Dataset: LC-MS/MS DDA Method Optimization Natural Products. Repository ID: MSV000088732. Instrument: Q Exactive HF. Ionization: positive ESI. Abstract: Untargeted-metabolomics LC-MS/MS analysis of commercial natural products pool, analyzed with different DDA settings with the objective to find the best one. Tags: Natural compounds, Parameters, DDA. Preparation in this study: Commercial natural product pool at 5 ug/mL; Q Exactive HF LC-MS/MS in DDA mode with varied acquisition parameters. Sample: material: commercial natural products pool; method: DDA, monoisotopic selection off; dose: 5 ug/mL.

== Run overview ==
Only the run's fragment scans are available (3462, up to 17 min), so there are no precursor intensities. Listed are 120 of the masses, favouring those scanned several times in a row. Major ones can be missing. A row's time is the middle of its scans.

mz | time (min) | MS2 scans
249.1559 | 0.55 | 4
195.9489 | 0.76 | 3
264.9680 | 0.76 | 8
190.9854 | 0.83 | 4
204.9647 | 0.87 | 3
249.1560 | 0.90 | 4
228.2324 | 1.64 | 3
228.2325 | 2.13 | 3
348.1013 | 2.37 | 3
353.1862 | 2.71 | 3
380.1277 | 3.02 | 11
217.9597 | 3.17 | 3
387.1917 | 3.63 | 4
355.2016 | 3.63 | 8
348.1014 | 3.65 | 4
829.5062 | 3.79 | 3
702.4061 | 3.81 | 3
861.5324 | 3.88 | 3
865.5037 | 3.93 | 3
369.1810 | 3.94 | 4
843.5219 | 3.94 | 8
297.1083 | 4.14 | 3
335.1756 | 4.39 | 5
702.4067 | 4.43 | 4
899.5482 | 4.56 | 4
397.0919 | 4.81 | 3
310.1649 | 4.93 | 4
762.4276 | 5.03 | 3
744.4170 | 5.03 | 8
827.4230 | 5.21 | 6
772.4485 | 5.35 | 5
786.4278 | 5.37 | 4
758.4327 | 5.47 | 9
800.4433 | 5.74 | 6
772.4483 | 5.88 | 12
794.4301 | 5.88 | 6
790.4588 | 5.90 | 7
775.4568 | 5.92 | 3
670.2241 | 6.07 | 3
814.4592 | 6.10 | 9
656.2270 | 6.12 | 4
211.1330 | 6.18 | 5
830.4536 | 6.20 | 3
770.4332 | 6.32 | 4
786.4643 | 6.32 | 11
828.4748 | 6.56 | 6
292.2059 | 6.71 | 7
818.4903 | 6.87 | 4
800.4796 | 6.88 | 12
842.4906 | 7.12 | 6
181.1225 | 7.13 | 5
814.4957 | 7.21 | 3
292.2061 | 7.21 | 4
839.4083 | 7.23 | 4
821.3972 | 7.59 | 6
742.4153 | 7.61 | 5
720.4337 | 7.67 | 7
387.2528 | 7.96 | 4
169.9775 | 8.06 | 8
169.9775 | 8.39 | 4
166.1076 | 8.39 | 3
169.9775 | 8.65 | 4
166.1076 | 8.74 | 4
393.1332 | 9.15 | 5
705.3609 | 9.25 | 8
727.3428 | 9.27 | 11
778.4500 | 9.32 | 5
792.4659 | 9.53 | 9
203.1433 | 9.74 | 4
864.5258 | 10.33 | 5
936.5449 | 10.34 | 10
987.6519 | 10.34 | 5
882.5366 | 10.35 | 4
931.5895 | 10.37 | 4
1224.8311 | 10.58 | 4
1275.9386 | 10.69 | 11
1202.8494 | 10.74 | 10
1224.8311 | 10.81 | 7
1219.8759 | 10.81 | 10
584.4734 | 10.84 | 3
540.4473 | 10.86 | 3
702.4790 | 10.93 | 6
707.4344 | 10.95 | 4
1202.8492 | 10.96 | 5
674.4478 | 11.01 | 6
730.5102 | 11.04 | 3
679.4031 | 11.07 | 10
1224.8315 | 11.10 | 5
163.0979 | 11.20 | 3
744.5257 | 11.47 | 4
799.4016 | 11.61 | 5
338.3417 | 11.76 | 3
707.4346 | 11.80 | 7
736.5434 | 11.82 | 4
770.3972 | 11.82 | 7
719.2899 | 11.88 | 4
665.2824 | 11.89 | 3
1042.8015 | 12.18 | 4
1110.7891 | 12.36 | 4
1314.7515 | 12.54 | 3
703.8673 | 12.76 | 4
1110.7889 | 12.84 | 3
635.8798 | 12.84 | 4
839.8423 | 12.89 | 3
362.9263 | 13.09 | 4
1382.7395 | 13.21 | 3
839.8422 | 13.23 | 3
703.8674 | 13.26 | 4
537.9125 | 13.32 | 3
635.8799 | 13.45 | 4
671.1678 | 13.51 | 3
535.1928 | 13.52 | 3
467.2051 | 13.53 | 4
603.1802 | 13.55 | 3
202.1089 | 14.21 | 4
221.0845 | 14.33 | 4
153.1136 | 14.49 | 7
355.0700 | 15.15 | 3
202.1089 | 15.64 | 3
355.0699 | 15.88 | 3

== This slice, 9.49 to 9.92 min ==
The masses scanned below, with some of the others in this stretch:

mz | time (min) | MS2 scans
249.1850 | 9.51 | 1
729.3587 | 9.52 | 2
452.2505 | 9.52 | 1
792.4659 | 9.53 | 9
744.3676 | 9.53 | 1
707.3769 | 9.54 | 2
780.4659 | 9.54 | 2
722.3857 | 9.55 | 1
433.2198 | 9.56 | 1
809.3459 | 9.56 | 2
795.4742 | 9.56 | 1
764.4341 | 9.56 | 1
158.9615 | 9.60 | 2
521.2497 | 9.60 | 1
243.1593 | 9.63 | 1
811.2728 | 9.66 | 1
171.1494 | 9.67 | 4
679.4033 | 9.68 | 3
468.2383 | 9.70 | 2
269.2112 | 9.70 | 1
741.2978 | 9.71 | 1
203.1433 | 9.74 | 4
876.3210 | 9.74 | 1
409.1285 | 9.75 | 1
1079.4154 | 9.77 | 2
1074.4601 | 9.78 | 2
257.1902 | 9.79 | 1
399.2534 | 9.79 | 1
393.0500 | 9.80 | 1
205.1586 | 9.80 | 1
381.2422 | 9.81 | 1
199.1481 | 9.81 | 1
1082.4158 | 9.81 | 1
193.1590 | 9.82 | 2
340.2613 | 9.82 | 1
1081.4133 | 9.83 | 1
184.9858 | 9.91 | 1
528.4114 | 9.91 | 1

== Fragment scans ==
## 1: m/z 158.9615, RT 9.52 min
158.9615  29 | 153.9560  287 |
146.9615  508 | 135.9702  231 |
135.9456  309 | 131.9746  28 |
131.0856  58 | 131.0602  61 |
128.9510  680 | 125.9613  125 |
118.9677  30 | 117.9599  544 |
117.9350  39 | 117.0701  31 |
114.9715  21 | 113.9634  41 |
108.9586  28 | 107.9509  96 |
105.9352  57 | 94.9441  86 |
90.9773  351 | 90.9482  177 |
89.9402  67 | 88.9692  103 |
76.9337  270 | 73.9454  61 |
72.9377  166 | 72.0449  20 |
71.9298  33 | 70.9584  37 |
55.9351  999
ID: Likely salt cluster ion.

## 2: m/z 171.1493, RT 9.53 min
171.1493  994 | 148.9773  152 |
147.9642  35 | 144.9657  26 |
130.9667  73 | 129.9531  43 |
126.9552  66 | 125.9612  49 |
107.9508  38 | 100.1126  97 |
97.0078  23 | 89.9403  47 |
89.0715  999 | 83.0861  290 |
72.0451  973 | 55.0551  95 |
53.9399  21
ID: Ion C9H19N2O+, likely [M+H]+ of C9H18N2O; structure open.
Chance of each structure for C9H18N2O [M+H]+:
3-Cyclohexyl-1,1-dimethylurea, CN(C)C(=O)NC1CCCCC1: 0.15
not listed: 0.85
Annotated peaks:
171.1493 C9H19N2O+ (precursor)
100.1126 C6H14N+ loss of C3H5NO
89.0715 C3H9N2O+ loss of C6H10
83.0861 C6H11+ loss of C3H8N2O
72.0451 C3H6NO+ loss of C6H13N
55.0551 C4H7+

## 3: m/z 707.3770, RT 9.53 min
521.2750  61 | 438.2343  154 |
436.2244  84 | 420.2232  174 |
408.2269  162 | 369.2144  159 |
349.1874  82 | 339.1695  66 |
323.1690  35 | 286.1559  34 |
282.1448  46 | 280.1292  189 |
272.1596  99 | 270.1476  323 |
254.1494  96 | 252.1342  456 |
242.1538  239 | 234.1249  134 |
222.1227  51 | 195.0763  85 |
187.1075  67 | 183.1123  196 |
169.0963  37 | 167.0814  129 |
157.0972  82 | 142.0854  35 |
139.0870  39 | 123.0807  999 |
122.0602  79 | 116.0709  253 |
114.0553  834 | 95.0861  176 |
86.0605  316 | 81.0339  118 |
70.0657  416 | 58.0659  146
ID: Ion C37H51N6O8+, likely [M+H]+ of C37H50N6O8; structure open. Likely class: Peptidomimetics.
Chance of each structure for C37H50N6O8 [M+H]+:
CCCC=CC=CC(=O)NC(Cc1ccccc1)C(=O)NC1COC(=O)C2CCCN2C(=O)C(C)NC(=O)C(C)N(C)C(=O)C2CCCN2C1=O (in silico): 0.19
not listed: 0.81
Annotated peaks:
438.2343 C20H32N5O6+
436.2244 C25H30N3O4+
420.2232 C17H32N4O8+•
369.2144 C17H29N4O5+
282.1448 C13H20N3O4+
280.1292 C13H18N3O4+
252.1342 C12H18N3O3+
242.1538 C16H20NO+
234.1249 C12H16N3O2+
195.0763 C9H11N2O3+
187.1075 C8H15N2O3+
183.1123 C9H15N2O2+
167.0814 C8H11N2O2+
157.0972 C7H13N2O2+
123.0807 C8H11O+
122.0602 C7H8NO+
116.0709 C5H10NO2+
114.0553 C5H8NO2+
95.0861 C7H11+
86.0605 C4H8NO+
81.0339 C5H5O+
70.0657 C4H8N+
58.0659 C3H8N+

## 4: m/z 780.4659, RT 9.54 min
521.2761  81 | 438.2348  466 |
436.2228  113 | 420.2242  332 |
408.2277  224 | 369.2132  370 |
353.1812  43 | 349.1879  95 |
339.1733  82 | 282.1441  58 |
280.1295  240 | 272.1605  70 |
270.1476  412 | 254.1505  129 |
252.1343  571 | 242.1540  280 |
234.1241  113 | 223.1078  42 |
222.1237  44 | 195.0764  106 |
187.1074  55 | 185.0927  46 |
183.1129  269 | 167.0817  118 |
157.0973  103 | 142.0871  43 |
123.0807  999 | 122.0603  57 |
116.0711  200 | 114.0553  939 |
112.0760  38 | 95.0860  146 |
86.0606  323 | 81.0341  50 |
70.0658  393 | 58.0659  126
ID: Fragments with one fitting formula: 167.0817 C8H11N2O2+, 157.0973 C7H13N2O2+, 123.0807 C8H11O+, 122.0603 C7H8NO+, 116.0711 C5H10NO2+, 114.0553 C5H8NO2+, 95.0860 C7H11+, 86.0606 C4H8NO+.

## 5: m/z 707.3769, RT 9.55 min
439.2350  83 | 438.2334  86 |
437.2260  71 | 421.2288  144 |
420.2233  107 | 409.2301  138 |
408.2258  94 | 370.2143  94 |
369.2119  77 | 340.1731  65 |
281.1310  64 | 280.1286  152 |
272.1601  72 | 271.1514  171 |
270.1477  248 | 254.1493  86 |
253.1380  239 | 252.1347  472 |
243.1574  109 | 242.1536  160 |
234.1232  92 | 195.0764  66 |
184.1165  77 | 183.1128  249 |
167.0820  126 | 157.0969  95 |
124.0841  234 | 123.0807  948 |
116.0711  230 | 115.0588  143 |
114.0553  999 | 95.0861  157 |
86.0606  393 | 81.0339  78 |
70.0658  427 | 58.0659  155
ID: Ion C37H51N6O8+, likely [M+H]+ of C37H50N6O8; structure open.
Chance of each structure for C37H50N6O8 [M+H]+:
CCCC=CC=CC(=O)NC(Cc1ccccc1)C(=O)NC1COC(=O)C2CCCN2C(=O)C(C)NC(=O)C(C)N(C)C(=O)C2CCCN2C1=O (in silico): 0.19
not listed: 0.81
Annotated peaks:
439.2350 C24H31N4O4+
420.2233 C17H32N4O8+•
409.2301 C16H33N4O8+
408.2258 C19H30N5O5+
340.1731 C12H26N3O8+
280.1286 C11H16N6O3+•
272.1601 C12H22N3O4+
270.1477 C15H18N4O+•
252.1347 C12H18N3O3+
243.1574 C9H19N6O2+
242.1536 C16H20NO+
195.0764 C9H11N2O3+
183.1128 C9H15N2O2+
167.0820 C8H11N2O2+
157.0969 C7H13N2O2+
123.0807 C8H11O+
116.0711 C5H10NO2+
114.0553 C5H8NO2+
95.0861 C7H11+
86.0606 C4H8NO+
81.0339 C5H5O+
70.0658 C4H8N+
58.0659 C3H8N+

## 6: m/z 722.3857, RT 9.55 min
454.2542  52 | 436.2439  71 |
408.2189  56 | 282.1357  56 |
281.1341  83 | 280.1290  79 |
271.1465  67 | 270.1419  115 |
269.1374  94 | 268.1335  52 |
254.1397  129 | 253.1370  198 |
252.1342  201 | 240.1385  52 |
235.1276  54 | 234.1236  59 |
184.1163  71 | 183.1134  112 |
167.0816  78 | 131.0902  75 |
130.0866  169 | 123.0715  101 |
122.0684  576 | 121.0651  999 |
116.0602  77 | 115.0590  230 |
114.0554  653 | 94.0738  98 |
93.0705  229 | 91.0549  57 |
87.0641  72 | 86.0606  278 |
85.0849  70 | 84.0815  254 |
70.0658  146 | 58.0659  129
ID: Fragments with one fitting formula: 167.0816 C8H11N2O2+, 130.0866 C6H12NO2+, 121.0651 C8H9O+, 114.0554 C5H8NO2+, 93.0705 C7H9+, 91.0549 C7H7+, 86.0606 C4H8NO+.

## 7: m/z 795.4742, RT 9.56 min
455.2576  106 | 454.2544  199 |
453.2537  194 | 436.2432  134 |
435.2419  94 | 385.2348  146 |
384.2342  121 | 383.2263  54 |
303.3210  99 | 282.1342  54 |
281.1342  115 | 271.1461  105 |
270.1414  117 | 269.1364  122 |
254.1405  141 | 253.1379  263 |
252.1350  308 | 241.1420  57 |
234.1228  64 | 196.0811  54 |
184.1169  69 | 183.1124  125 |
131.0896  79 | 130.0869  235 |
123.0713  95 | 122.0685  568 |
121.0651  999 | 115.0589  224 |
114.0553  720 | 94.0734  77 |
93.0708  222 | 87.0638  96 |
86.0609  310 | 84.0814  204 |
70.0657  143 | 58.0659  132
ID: Fragments with one fitting formula: 130.0869 C6H12NO2+, 121.0651 C8H9O+, 114.0553 C5H8NO2+, 84.0814 C5H10N+, 70.0657 C4H8N+.

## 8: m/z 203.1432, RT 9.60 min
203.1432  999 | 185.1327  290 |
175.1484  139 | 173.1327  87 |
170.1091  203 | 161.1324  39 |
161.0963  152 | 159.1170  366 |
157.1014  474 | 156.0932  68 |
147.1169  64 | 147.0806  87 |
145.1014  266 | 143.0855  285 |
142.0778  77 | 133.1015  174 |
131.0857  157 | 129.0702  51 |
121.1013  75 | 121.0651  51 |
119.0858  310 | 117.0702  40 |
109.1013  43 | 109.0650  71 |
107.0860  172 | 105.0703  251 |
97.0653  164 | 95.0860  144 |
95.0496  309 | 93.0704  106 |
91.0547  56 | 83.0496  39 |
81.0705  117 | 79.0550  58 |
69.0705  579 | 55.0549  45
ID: Ion formula C14H19O+; adduct and structure open.
Annotated peaks:
203.1432 C14H19O+ (precursor)
185.1327 C14H17+ loss of H2O
175.1484 C13H19+ loss of CO
173.1327 C13H17+ loss of CH2O
170.1091 C13H14+•
161.1324 C12H17+ loss of C2H2O
161.0963 C11H13O+ loss of C3H6
159.1170 C12H15+ loss of C2H4O
157.1014 C12H13+ loss of C2H6O
156.0932 C12H12+•
147.1169 C11H15+ loss of C3H4O
147.0806 C10H11O+ loss of C4H8
145.1014 C11H13+ loss of C3H6O
143.0855 C11H11+ loss of C3H8O
142.0778 C11H10+•
133.1015 C10H13+ loss of C4H6O
131.0857 C10H11+ loss of C4H8O
129.0702 C10H9+ loss of C4H10O
121.1013 C9H13+ loss of C5H6O
121.0651 C8H9O+ loss of C6H10
119.0858 C9H11+ loss of C5H8O
117.0702 C9H9+ loss of C5H10O
109.1013 C8H13+ loss of C6H6O
109.0650 C7H9O+ loss of C7H10
107.0860 C8H11+ loss of C6H8O
105.0703 C8H9+ loss of C6H10O
97.0653 C6H9O+
95.0860 C7H11+
95.0496 C6H7O+
93.0704 C7H9+
91.0547 C7H7+
83.0496 C5H7O+
81.0705 C6H9+
79.0550 C6H7+
69.0705 C5H9+
55.0549 C4H7+

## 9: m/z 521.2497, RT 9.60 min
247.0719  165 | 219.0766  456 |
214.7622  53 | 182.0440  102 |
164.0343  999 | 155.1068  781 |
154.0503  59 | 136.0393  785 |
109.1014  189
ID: Level 2: Antimycin A3 | C26H36N2O9 | [M+H]+ | CCCCC1C(=O)OC(C)C(NC(=O)c2cccc(NC=O)c2O)C(=O)OC(C)C1OC(=O)CC(C)C.
Annotated peaks:
247.0719 C12H11N2O4+
219.0766 C11H11N2O3+
164.0343 C8H6NO3+ from *C(=O)c1cccc(NC=O)c1O
155.1068 C9H15O2+
154.0503 C7H8NO3+
136.0393 C7H6NO2+ from *c1cccc(NC=O)c1O
109.1014 C8H13+

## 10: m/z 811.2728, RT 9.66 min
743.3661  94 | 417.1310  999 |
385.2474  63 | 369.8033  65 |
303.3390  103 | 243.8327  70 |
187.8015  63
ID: Ion formula probably C46H44NaO12+.
Annotated peaks:
417.1310 C23H22NaO6+

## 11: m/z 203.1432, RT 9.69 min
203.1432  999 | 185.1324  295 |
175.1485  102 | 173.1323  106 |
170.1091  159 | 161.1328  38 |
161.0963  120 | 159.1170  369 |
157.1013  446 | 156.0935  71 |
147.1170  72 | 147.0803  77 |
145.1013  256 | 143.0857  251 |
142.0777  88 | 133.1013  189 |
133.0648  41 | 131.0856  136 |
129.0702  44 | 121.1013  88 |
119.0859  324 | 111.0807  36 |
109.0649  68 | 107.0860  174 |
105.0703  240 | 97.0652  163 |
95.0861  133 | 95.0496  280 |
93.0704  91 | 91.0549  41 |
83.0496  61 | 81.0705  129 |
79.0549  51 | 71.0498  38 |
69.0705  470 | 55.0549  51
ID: Ion formula C14H19O+; adduct and structure open.
Annotated peaks:
203.1432 C14H19O+ (precursor)
185.1324 C14H17+ loss of H2O
175.1485 C13H19+ loss of CO
173.1323 C13H17+ loss of CH2O
170.1091 C13H14+•
161.1328 C12H17+ loss of C2H2O
161.0963 C11H13O+ loss of C3H6
159.1170 C12H15+ loss of C2H4O
157.1013 C12H13+ loss of C2H6O
156.0935 C12H12+•
147.1170 C11H15+ loss of C3H4O
147.0803 C10H11O+ loss of C4H8
145.1013 C11H13+ loss of C3H6O
143.0857 C11H11+ loss of C3H8O
142.0777 C11H10+•
133.1013 C10H13+ loss of C4H6O
133.0648 C9H9O+ loss of C5H10
131.0856 C10H11+ loss of C4H8O
129.0702 C10H9+ loss of C4H10O
121.1013 C9H13+ loss of C5H6O
119.0859 C9H11+ loss of C5H8O
111.0807 C7H11O+ loss of C7H8
109.0649 C7H9O+ loss of C7H10
107.0860 C8H11+ loss of C6H8O
105.0703 C8H9+ loss of C6H10O
97.0652 C6H9O+
95.0861 C7H11+
95.0496 C6H7O+
93.0704 C7H9+
91.0549 C7H7+
83.0496 C5H7O+
81.0705 C6H9+
79.0549 C6H7+
71.0498 C4H7O+
69.0705 C5H9+
55.0549 C4H7+

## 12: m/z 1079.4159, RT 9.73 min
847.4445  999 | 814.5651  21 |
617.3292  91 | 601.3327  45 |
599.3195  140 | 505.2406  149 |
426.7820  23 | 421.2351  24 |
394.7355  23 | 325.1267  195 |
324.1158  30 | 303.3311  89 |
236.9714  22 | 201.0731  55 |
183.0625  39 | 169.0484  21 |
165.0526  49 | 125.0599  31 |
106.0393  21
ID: Level 2: Fidaxomicin | C52H74Cl2O18 | [M+Na]+ | CCc1c(Cl)c(O)c(Cl)c(O)c1C(=O)OC1C(C)OC(OCC2=CC=CCC(O)C(C)=CC(CC)C(OC3OC(C)(C)C(OC(=O)C(C)C)C(O)C3O)C(C)=CC(C)=CCC(C(C)O)OC2=O)C(OC)C1O Isomers are not excluded.
Annotated peaks:
325.1267 C14H22NaO7+
201.0731 C7H14NaO5+
183.0625 C7H12NaO4+
169.0484 C6H10NaO4+
165.0526 C7H10NaO3+
125.0599 C7H9O2+

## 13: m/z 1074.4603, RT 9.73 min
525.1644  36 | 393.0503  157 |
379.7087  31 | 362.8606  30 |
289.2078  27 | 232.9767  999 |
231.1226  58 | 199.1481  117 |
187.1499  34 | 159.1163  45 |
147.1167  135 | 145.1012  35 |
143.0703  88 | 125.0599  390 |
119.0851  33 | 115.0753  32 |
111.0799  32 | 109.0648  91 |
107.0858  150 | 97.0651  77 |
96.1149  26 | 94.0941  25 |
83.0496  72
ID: Elutes with scan 12, and together they fit one molecule, C52H74Cl2O18, as [M+Na]+ there and [M+NH4]+ here. Formula C52H74Cl2O18, ion [M+NH4]+. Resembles Fidaxomicin (CCc1c(Cl)c(O)c(Cl)c(O)c1C(=O)OC1C(C)OC(OCC2=CC=CCC(O)C(C)=CC(CC)C(OC3OC(C)(C)C(OC(=O)C(C)C)C(O)C3O)C(C)=CC(C)=CCC(C(C)O)OC2=O)C(OC)C1O) but not peak for peak; possibly an isomer.
Annotated peaks:
393.0503 C16H19Cl2O7+
232.9767 C9H7Cl2O3+
231.1226 C11H19O5+
199.1481 C15H19+
159.1163 C12H15+
147.1167 C11H15+
145.1012 C11H13+
143.0703 C7H11O3+
125.0599 C7H9O2+
119.0851 C9H11+
115.0753 C6H11O2+
111.0799 C7H11O+
109.0648 C7H9O+
107.0858 C8H11+
97.0651 C6H9O+
83.0496 C5H7O+

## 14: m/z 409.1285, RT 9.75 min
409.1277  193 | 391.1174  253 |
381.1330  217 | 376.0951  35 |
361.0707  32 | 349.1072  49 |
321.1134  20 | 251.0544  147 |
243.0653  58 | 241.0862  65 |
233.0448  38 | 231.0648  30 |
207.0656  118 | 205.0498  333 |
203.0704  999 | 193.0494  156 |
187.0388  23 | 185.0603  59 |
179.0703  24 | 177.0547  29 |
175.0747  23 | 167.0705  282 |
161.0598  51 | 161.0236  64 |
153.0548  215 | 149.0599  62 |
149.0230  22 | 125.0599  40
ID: Ion formula C23H21O7+; adduct and structure open.
Annotated peaks:
409.1277 C23H21O7+ (precursor)
391.1174 C23H19O6+ loss of H2O
381.1330 C22H21O6+ loss of CO
349.1072 C21H17O5+ loss of C2H4O2
243.0653 C14H11O4+
241.0862 C15H13O3+
207.0656 C11H11O4+
205.0498 C11H9O4+
203.0704 C12H11O3+
193.0494 C10H9O4+
185.0603 C12H9O2+
167.0705 C9H11O3+
161.0598 C10H9O2+
161.0236 C9H5O3+
153.0548 C8H9O3+
149.0599 C9H9O2+

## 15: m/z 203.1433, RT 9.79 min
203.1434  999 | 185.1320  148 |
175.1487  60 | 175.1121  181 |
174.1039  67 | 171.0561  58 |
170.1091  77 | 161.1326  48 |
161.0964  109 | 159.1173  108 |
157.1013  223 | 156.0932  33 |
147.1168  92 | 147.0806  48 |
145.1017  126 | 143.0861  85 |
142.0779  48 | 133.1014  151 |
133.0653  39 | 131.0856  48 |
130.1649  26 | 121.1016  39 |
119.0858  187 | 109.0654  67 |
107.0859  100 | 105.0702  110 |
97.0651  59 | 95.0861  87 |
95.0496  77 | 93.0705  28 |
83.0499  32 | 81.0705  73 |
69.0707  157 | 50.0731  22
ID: Ion formula C14H19O+; adduct and structure open.
Annotated peaks:
203.1434 C14H19O+ (precursor)
185.1320 C14H17+ loss of H2O
175.1487 C13H19+ loss of CO
175.1121 C12H15O+ loss of C2H4
174.1039 C12H14O+•
170.1091 C13H14+•
161.1326 C12H17+ loss of C2H2O
161.0964 C11H13O+ loss of C3H6
159.1173 C12H15+ loss of C2H4O
157.1013 C12H13+ loss of C2H6O
156.0932 C12H12+•
147.1168 C11H15+ loss of C3H4O
147.0806 C10H11O+ loss of C4H8
145.1017 C11H13+ loss of C3H6O
143.0861 C11H11+ loss of C3H8O
142.0779 C11H10+•
133.1014 C10H13+ loss of C4H6O
133.0653 C9H9O+ loss of C5H10
131.0856 C10H11+ loss of C4H8O
121.1016 C9H13+ loss of C5H6O
119.0858 C9H11+ loss of C5H8O
109.0654 C7H9O+ loss of C7H10
107.0859 C8H11+ loss of C6H8O
105.0702 C8H9+ loss of C6H10O
97.0651 C6H9O+
95.0861 C7H11+
95.0496 C6H7O+
93.0705 C7H9+
83.0499 C5H7O+
81.0705 C6H9+
69.0707 C5H9+

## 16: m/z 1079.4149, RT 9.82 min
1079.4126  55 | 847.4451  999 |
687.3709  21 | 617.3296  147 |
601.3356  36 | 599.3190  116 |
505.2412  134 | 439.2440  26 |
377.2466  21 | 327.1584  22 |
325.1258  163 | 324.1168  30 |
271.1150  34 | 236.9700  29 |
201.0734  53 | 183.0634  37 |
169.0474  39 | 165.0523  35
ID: Fidaxomicin, C52H74Cl2O18, [M+Na]+, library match (level 2). SMILES CCc1c(Cl)c(O)c(Cl)c(O)c1C(=O)OC1C(C)OC(OCC2=CC=CCC(O)C(C)=CC(CC)C(OC3OC(C)(C)C(OC(=O)C(C)C)C(O)C3O)C(C)=CC(C)=CCC(C(C)O)OC2=O)C(OC)C1O Stereochemistry is not determined.
Annotated peaks:
1079.4126 C52H74Cl2NaO18+ (precursor)
439.2440 C34H31+
327.1584 C14H28ClO6+
325.1258 C14H22NaO7+
271.1150 C11H20NaO6+
236.9700 C6H8Cl2NaO4+
201.0734 C7H14NaO5+
183.0634 C7H12NaO4+
169.0474 C6H10NaO4+
165.0523 C7H10NaO3+

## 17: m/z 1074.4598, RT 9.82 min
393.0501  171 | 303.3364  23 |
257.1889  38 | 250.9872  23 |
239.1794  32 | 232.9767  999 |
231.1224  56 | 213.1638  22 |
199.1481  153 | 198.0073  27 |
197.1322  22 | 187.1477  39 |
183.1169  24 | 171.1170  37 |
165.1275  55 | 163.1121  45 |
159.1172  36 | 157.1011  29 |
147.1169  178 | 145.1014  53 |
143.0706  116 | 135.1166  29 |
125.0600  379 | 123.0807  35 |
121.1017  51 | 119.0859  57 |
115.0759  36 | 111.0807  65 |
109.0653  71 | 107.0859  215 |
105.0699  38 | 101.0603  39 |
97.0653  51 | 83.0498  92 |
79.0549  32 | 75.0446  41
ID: Appears at about the same time as scan 12, and the two masses fit one molecule, C52H74Cl2O18, as [M+Na]+ there and [M+NH4]+ here. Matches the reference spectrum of Fidaxomicin. Formula C52H74Cl2O18, ion [M+NH4]+, structure CCc1c(Cl)c(O)c(Cl)c(O)c1C(=O)OC1C(C)OC(OCC2=CC=CCC(O)C(C)=CC(CC)C(OC3OC(C)(C)C(OC(=O)C(C)C)C(O)C3O)C(C)=CC(C)=CCC(C(C)O)OC2=O)C(OC)C1O. Stereochemistry is not determined.
Annotated peaks:
393.0501 C16H19Cl2O7+
250.9872 C9H9Cl2O4+
239.1794 C18H23+
232.9767 C9H7Cl2O3+
231.1224 C11H19O5+
199.1481 C15H19+
197.1322 C15H17+
187.1477 C14H19+
183.1169 C14H15+
171.1170 C13H15+
165.1275 C11H17O+
163.1121 C11H15O+
159.1172 C12H15+
157.1011 C12H13+
147.1169 C11H15+
145.1014 C11H13+
143.0706 C7H11O3+
135.1166 C10H15+
125.0600 C7H9O2+
123.0807 C8H11O+
121.1017 C9H13+
119.0859 C9H11+
115.0759 C6H11O2+
111.0807 C7H11O+
109.0653 C7H9O+
107.0859 C8H11+
105.0699 C8H9+
101.0603 C5H9O2+
97.0653 C6H9O+
83.0498 C5H7O+
79.0549 C6H7+
75.0446 C3H7O2+

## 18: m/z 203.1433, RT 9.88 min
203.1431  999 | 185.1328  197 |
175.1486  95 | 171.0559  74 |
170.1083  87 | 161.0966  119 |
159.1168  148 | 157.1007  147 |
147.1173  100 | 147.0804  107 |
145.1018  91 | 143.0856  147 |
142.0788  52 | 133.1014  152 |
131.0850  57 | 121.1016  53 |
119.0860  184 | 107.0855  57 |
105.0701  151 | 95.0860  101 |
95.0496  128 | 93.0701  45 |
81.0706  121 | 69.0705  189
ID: Ion formula C14H19O+; adduct and structure open.
Annotated peaks:
203.1431 C14H19O+ (precursor)
185.1328 C14H17+ loss of H2O
175.1486 C13H19+ loss of CO
161.0966 C11H13O+ loss of C3H6
159.1168 C12H15+ loss of C2H4O
157.1007 C12H13+ loss of C2H6O
147.1173 C11H15+ loss of C3H4O
147.0804 C10H11O+ loss of C4H8
145.1018 C11H13+ loss of C3H6O
143.0856 C11H11+ loss of C3H8O
142.0788 C11H10+•
133.1014 C10H13+ loss of C4H6O
131.0850 C10H11+ loss of C4H8O
121.1016 C9H13+ loss of C5H6O
119.0860 C9H11+ loss of C5H8O
107.0855 C8H11+ loss of C6H8O
105.0701 C8H9+ loss of C6H10O
95.0860 C7H11+
95.0496 C6H7O+
93.0701 C7H9+
81.0706 C6H9+
69.0705 C5H9+

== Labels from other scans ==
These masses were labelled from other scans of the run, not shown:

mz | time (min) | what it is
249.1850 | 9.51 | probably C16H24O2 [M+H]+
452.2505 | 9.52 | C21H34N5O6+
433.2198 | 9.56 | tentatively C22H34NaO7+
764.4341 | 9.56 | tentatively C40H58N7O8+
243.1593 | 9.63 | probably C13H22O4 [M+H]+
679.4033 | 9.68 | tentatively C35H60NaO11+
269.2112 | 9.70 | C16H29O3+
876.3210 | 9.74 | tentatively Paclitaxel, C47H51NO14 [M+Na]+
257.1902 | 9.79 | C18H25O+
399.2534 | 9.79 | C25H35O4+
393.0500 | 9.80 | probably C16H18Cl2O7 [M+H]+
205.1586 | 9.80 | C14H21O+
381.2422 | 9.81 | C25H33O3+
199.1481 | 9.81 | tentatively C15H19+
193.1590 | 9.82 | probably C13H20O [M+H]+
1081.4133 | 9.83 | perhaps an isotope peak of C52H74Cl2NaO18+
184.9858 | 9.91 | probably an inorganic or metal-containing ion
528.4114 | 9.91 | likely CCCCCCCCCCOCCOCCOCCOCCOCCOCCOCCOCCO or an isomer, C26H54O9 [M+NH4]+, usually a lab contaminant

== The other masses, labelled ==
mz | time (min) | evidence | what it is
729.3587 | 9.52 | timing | probably [M+Na]+ of the molecule that gives 707.3769 (C37H50N6O8)
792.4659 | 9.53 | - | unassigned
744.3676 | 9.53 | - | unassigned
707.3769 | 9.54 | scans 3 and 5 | probably C37H50N6O8 [M+H]+
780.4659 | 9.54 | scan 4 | unassigned
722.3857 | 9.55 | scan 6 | unassigned
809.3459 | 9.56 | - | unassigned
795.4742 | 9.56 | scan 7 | unassigned
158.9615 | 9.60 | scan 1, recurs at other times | probably a salt cluster ion (perhaps background, or a peak's tail)
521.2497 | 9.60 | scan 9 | putatively Antimycin A3, C26H36N2O9 [M+H]+
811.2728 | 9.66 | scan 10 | tentatively C46H44NaO12+
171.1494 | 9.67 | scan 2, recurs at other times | probably C9H18N2O [M+H]+ (perhaps background, or a peak's tail)
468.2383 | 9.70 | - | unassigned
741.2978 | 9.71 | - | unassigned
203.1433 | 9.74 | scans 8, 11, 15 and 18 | C14H19O+
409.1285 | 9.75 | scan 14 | C23H21O7+
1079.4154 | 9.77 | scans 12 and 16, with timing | probably [M+Na]+ of the molecule that gives 1074.4601 (putatively Fidaxomicin or an isomer)
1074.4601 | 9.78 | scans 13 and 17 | putatively Fidaxomicin or an isomer, C52H74Cl2O18 [M+NH4]+
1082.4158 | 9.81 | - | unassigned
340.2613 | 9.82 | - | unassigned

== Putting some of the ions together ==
- At 9.54 min, 2 masses probably come from one molecule, C37H50N6O8: 707.3769 [M+H]+ and 729.3587 [M+Na]+.
- At 9.78 min, 2 masses probably come from one molecule, putatively Fidaxomicin or an isomer (C52H74Cl2O18): 1074.4601 [M+NH4]+ and 1079.4154 [M+Na]+.